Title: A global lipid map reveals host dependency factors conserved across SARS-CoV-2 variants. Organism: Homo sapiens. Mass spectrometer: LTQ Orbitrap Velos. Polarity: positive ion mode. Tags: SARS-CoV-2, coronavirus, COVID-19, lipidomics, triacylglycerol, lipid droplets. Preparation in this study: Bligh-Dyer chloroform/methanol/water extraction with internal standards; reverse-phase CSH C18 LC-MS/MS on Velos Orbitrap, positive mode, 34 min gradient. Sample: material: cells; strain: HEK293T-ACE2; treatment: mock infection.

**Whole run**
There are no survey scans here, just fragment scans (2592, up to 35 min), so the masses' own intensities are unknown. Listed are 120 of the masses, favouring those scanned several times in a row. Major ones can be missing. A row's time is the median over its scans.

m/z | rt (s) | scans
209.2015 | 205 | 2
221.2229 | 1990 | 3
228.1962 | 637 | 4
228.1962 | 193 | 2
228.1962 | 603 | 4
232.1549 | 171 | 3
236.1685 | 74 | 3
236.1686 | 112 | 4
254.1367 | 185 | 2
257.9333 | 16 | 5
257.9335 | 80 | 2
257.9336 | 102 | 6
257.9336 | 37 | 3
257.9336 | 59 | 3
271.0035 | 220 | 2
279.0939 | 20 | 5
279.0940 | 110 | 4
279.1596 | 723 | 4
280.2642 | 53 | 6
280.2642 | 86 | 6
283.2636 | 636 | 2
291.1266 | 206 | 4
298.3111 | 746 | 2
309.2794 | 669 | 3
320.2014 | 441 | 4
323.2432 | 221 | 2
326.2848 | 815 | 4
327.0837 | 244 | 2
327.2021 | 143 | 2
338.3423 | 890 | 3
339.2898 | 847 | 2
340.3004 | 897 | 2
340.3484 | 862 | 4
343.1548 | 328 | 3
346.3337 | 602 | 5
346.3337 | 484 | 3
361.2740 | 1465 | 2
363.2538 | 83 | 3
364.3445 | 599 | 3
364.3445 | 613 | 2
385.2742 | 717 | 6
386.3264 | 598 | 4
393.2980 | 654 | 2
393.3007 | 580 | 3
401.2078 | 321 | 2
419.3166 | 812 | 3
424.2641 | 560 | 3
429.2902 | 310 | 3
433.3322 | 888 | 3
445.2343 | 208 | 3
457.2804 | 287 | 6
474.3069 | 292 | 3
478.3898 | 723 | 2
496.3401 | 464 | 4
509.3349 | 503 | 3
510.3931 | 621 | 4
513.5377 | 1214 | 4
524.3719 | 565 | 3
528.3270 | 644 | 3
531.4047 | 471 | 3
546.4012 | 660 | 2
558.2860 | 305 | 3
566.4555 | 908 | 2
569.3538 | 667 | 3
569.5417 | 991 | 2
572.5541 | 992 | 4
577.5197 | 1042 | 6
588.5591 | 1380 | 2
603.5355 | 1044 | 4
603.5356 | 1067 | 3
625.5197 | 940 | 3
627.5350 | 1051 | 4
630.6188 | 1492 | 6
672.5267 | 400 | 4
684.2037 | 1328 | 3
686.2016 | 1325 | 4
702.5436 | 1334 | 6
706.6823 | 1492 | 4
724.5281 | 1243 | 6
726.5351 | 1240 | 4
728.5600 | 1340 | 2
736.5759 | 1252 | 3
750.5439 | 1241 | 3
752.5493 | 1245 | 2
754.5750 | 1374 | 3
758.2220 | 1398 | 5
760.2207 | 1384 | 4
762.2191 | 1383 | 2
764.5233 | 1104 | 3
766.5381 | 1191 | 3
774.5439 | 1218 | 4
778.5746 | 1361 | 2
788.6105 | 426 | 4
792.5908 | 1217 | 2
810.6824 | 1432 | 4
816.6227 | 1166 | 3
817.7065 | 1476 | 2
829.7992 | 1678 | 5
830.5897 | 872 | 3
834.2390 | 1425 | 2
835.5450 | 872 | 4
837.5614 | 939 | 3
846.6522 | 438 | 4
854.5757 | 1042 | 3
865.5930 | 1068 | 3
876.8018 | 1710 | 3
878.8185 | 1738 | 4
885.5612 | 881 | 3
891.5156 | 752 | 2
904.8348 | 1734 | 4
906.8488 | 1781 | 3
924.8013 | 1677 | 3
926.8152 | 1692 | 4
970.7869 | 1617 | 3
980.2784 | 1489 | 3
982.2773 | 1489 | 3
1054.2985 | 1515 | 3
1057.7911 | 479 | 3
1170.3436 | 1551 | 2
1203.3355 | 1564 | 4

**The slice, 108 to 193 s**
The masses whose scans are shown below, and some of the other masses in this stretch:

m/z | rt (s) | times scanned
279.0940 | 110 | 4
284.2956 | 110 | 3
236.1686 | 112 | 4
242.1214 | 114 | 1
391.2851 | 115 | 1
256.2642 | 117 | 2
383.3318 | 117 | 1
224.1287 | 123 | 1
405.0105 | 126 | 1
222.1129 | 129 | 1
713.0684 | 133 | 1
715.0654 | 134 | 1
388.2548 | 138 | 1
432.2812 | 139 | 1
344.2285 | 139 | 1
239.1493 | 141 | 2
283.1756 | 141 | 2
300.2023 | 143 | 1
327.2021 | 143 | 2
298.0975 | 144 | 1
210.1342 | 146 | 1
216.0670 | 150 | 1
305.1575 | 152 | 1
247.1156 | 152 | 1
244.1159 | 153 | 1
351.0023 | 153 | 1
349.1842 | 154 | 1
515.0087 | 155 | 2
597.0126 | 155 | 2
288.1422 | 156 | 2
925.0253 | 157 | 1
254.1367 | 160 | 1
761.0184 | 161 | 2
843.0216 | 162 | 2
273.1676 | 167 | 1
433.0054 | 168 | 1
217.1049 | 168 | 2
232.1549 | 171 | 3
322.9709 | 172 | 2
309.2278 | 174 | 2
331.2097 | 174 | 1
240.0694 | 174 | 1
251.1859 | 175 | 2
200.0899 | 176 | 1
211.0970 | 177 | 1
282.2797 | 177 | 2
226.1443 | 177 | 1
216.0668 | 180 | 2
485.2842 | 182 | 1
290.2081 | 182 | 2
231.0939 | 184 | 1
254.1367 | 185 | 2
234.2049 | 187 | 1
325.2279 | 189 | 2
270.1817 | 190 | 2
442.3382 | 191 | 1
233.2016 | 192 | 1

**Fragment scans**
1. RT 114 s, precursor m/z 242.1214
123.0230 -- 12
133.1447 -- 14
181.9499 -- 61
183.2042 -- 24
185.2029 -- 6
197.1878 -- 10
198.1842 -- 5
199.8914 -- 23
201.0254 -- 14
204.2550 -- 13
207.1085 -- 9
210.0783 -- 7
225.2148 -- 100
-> Tentative composition C12H20NO2S+. A better scan would help confirm this. Some main peaks are unassigned, so the spectrum may be mixed.

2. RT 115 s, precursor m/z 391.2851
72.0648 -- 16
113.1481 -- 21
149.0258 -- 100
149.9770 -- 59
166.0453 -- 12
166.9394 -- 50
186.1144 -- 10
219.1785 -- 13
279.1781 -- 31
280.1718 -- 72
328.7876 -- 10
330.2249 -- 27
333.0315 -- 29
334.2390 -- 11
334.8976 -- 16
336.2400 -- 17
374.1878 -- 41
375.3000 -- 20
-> Tentative composition C24H39O4+. A better scan would help confirm this. Some main peaks are unassigned, so the spectrum may be mixed.

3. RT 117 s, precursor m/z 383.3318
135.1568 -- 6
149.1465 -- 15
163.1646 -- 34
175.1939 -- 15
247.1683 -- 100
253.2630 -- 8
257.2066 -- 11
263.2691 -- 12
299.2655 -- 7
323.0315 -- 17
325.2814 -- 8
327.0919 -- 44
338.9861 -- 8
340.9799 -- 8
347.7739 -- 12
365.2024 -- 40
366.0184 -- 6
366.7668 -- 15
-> Tentative composition C27H43O+. A better scan would help confirm this. Some main peaks are unassigned, so the spectrum may be mixed.

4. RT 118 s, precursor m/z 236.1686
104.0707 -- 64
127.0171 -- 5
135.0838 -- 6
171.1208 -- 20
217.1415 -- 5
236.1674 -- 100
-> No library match. Ranked ion formulas (unconfirmed): C11H26NO2S+, score 0.22. Small ions: 104.0707 C4H10NO2+.

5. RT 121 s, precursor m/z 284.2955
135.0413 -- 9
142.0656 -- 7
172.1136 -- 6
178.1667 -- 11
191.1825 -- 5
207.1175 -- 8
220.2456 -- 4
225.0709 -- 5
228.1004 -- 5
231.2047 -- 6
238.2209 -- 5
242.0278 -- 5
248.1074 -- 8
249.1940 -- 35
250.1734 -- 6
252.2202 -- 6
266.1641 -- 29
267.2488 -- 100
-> Tentative composition C18H38NO+. Some main peaks are unassigned, so the spectrum may be mixed.

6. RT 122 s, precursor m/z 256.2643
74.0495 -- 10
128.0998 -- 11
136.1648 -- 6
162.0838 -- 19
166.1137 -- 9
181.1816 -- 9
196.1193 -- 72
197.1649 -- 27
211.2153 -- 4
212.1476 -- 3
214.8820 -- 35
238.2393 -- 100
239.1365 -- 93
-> Tentative composition C16H34NO+. A better scan would help confirm this. Some main peaks are unassigned, so the spectrum may be mixed.

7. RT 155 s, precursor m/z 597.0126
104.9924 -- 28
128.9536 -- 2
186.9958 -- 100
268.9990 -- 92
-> Reads as salt cluster ion (C14H21O14Na8+). (p = 0.94)

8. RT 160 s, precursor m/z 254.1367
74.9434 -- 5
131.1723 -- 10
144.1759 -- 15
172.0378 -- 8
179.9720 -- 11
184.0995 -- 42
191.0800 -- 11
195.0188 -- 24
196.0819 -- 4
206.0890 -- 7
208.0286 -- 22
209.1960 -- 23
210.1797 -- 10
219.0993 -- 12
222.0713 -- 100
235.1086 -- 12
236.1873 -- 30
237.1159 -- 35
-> Tentative composition C11H21NNaO4+. Another ion of the same compound would help confirm this. Some main peaks are unassigned, so the spectrum may be mixed.

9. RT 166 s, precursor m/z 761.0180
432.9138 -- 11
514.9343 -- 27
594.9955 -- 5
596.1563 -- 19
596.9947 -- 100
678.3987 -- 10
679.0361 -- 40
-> Reads as salt cluster ion (C18H27O18Na10+). A better scan would help confirm this. (p = 0.84)

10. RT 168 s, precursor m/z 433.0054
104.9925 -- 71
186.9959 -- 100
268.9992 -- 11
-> Reads as salt cluster ion (C10H15O10Na6+). (p = 0.87)

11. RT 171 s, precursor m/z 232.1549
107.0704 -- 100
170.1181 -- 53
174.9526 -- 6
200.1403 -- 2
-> Tentative composition C11H22NO4+. (p = 0.64).
Annotated peaks: 107.0704: C4H11O3+ loss of C7H11NO; 170.1181: C9H16NO2+ loss of C2H6O2

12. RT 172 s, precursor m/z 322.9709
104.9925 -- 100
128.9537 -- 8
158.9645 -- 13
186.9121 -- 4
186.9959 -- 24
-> Reads as salt cluster ion (C6H6O6F3Na4+). (p = 0.72)

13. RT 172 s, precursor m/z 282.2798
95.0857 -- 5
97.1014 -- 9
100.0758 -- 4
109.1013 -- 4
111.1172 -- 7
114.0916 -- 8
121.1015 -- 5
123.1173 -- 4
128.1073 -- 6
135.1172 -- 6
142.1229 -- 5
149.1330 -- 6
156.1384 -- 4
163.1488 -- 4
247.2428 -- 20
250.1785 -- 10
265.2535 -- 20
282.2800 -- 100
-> Tentatively the lipid FA 18:1 amide (C18H35NO, [M+H]+). (p = 0.60).
Annotated peaks: 95.0857: C7H11+ loss of C11H25NO; 97.1014: C7H13+ loss of C11H23NO; 100.0758: C5H10NO+ loss of C13H26; 109.1013: C8H13+ loss of C10H23NO; 111.1172: C8H15+ loss of C10H21NO; 114.0916: C6H12NO+ loss of C12H24; 121.1015: C9H13+; 123.1173: C9H15+ loss of C9H21NO; 128.1073: C7H14NO+ loss of C11H22; 135.1172: C10H15+; 142.1229: C8H16NO+ loss of C10H20; 149.1330: C11H17+; 156.1384: C9H18NO+ loss of C9H18; 247.2428: C18H31+ loss of H2O + NH3; 265.2535: C18H33O+ loss of NH3; 282.2800: precursor

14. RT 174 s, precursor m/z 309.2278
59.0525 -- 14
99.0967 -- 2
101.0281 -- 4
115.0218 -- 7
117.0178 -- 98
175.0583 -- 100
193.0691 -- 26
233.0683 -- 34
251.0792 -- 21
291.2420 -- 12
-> Ion formula C15H33O6+; adduct and structure open. A better scan would help confirm this. Some main peaks are unassigned, so the spectrum may be mixed.

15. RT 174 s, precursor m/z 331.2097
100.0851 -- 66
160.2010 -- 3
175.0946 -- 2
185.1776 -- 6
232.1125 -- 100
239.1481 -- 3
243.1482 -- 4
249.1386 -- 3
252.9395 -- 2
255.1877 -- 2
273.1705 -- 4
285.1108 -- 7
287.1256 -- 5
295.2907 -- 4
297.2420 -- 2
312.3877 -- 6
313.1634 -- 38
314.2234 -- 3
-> Ion formula C15H32NaO6+; adduct and structure open. Another ion of the same compound would help confirm this. Some main peaks are unassigned, so the spectrum may be mixed.

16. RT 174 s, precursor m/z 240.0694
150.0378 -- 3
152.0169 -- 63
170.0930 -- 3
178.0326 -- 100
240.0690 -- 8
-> Level 4: C11H13NO3S | [M+H]+.
Annotated peaks: 152.0169: C7H6NOS+ loss of C4H8O2; 178.0326: C9H8NOS+ loss of C2H6O2; 240.0690: precursor

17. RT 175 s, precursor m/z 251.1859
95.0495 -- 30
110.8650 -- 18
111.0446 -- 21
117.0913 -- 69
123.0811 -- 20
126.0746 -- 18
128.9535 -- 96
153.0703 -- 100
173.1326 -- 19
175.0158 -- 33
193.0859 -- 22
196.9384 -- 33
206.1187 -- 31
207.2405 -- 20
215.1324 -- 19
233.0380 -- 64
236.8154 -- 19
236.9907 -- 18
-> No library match. No formula scored well. Small ions: 117.0913 C6H13O2+.

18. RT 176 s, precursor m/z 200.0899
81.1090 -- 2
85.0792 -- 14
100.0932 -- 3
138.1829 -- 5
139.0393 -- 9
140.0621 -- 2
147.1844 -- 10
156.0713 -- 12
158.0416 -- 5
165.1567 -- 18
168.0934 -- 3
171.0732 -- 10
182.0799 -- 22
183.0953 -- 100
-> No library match. No formula scored well. Mass differences fit H2O to 182.0799.

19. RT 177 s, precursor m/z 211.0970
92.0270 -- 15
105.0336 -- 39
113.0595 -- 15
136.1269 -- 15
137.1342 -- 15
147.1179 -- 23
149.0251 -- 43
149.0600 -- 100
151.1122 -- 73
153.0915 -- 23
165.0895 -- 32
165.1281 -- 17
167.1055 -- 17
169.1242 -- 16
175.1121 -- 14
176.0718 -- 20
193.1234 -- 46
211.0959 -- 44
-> [M+H]+ of C11H14O4; best candidate, uncertain: 2-(2-Hydroxyethoxy)ethyl benzoate, O=C(OCCOCCO)c1ccccc1.

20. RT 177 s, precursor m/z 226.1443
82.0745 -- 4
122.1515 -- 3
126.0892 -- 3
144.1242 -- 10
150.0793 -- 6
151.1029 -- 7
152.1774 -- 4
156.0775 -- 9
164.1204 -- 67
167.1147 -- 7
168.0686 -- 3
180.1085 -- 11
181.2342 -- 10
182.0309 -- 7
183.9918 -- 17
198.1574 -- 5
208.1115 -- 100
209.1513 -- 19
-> Tentative composition C12H20NO3+. A better scan would help confirm this.

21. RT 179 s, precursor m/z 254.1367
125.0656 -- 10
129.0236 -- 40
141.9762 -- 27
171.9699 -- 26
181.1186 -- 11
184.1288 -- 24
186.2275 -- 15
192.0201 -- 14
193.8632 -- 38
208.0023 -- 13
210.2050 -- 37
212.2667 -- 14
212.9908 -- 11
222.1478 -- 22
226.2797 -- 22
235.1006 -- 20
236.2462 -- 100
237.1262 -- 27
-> Tentative composition C11H21NNaO4+. Another ion of the same compound would help confirm this. Some main peaks are unassigned, so the spectrum may be mixed.

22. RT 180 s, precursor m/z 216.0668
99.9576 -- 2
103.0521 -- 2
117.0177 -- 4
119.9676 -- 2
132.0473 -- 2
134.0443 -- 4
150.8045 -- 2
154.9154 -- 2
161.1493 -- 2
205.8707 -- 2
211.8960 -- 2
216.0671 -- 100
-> Ion formula C7H15NNaO3S+; adduct and structure open. A better scan would help confirm this.

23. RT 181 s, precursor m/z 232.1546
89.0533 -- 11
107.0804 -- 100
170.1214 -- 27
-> Tentative composition C11H22NO4+. Some main peaks are unassigned, so the spectrum may be mixed.

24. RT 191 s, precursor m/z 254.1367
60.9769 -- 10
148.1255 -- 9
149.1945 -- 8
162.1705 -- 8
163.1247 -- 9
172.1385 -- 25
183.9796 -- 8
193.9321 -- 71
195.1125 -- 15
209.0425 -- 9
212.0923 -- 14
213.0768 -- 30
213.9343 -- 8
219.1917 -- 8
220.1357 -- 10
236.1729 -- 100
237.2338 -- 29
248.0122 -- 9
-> Tentative composition C11H21NNaO4+. Another ion of the same compound would help confirm this. Some main peaks are unassigned, so the spectrum may be mixed.

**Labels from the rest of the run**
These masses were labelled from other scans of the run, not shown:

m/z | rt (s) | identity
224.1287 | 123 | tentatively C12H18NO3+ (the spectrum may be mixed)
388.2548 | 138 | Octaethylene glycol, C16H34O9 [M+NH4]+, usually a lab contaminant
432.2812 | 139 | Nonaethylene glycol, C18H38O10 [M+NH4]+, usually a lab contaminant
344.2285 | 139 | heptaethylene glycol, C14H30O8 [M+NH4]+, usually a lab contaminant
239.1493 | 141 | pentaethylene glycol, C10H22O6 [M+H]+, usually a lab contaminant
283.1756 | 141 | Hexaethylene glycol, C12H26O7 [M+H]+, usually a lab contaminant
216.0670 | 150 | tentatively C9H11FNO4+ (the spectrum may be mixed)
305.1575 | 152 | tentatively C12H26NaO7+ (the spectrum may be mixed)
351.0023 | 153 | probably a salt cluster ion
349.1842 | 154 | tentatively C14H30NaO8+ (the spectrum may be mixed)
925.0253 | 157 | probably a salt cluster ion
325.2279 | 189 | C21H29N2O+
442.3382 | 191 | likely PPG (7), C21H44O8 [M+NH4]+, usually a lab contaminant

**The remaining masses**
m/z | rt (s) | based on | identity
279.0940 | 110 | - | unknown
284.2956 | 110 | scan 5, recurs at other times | tentatively C18H38NO+ (the spectrum may be mixed) (perhaps background, or a peak's tail)
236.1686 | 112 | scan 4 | unknown
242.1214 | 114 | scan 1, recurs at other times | tentatively C12H20NO2S+ (the spectrum may be mixed) (perhaps background, or a peak's tail)
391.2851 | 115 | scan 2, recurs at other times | tentatively C24H39O4+ (the spectrum may be mixed) (perhaps background, or a peak's tail)
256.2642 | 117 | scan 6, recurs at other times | tentatively C16H34NO+ (the spectrum may be mixed) (perhaps background, or a peak's tail)
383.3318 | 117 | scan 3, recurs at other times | tentatively C27H43O+ (the spectrum may be mixed) (perhaps background, or a peak's tail)
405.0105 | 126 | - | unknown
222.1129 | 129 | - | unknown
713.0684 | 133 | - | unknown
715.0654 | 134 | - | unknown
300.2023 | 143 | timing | probably [M+NH4]+ of the molecule that gives 283.1756 (Hexaethylene glycol), usually a lab contaminant
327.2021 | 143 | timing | probably [M+H]+ of the molecule that gives 344.2285 (heptaethylene glycol), usually a lab contaminant
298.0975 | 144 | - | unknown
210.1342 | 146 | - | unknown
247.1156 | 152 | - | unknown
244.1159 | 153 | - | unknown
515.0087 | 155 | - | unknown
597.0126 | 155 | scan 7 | probably a salt cluster ion
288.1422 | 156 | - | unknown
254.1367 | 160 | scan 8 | tentatively C11H21NNaO4+ (the spectrum may be mixed)
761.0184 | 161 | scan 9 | probably a salt cluster ion
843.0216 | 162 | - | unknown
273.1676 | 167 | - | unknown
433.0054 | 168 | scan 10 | probably a salt cluster ion
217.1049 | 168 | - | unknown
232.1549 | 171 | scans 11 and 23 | tentatively C11H22NO4+
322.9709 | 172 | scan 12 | probably a salt cluster ion
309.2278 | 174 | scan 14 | probably C15H33O6+ (the spectrum may be mixed)
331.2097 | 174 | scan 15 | probably C15H32NaO6+ (the spectrum may be mixed)
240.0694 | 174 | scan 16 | probably C11H13NO3S [M+H]+
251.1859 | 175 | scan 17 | unknown
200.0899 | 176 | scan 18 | unknown
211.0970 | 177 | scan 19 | tentatively 2-(2-Hydroxyethoxy)ethyl benzoate, C11H14O4 [M+H]+, usually a lab contaminant
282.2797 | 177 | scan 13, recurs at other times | tentatively FA 18:1 amide, C18H35NO [M+H]+, usually a lab contaminant (perhaps background, or a peak's tail)
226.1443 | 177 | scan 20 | tentatively C12H20NO3+
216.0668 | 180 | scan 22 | probably C7H15NNaO3S+
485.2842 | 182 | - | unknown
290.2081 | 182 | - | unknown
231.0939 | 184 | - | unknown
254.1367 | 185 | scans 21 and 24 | tentatively C11H21NNaO4+ (the spectrum may be mixed)
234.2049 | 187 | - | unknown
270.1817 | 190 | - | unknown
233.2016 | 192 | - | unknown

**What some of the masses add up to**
- At 139 s, 2 masses probably come from one molecule, heptaethylene glycol (C14H30O8), usually a lab contaminant: 344.2285 [M+NH4]+ and 327.2021 [M+H]+.
- At 141 s, 2 masses probably come from one molecule, Hexaethylene glycol (C12H26O7), usually a lab contaminant: 283.1756 [M+H]+ and 300.2023 [M+NH4]+.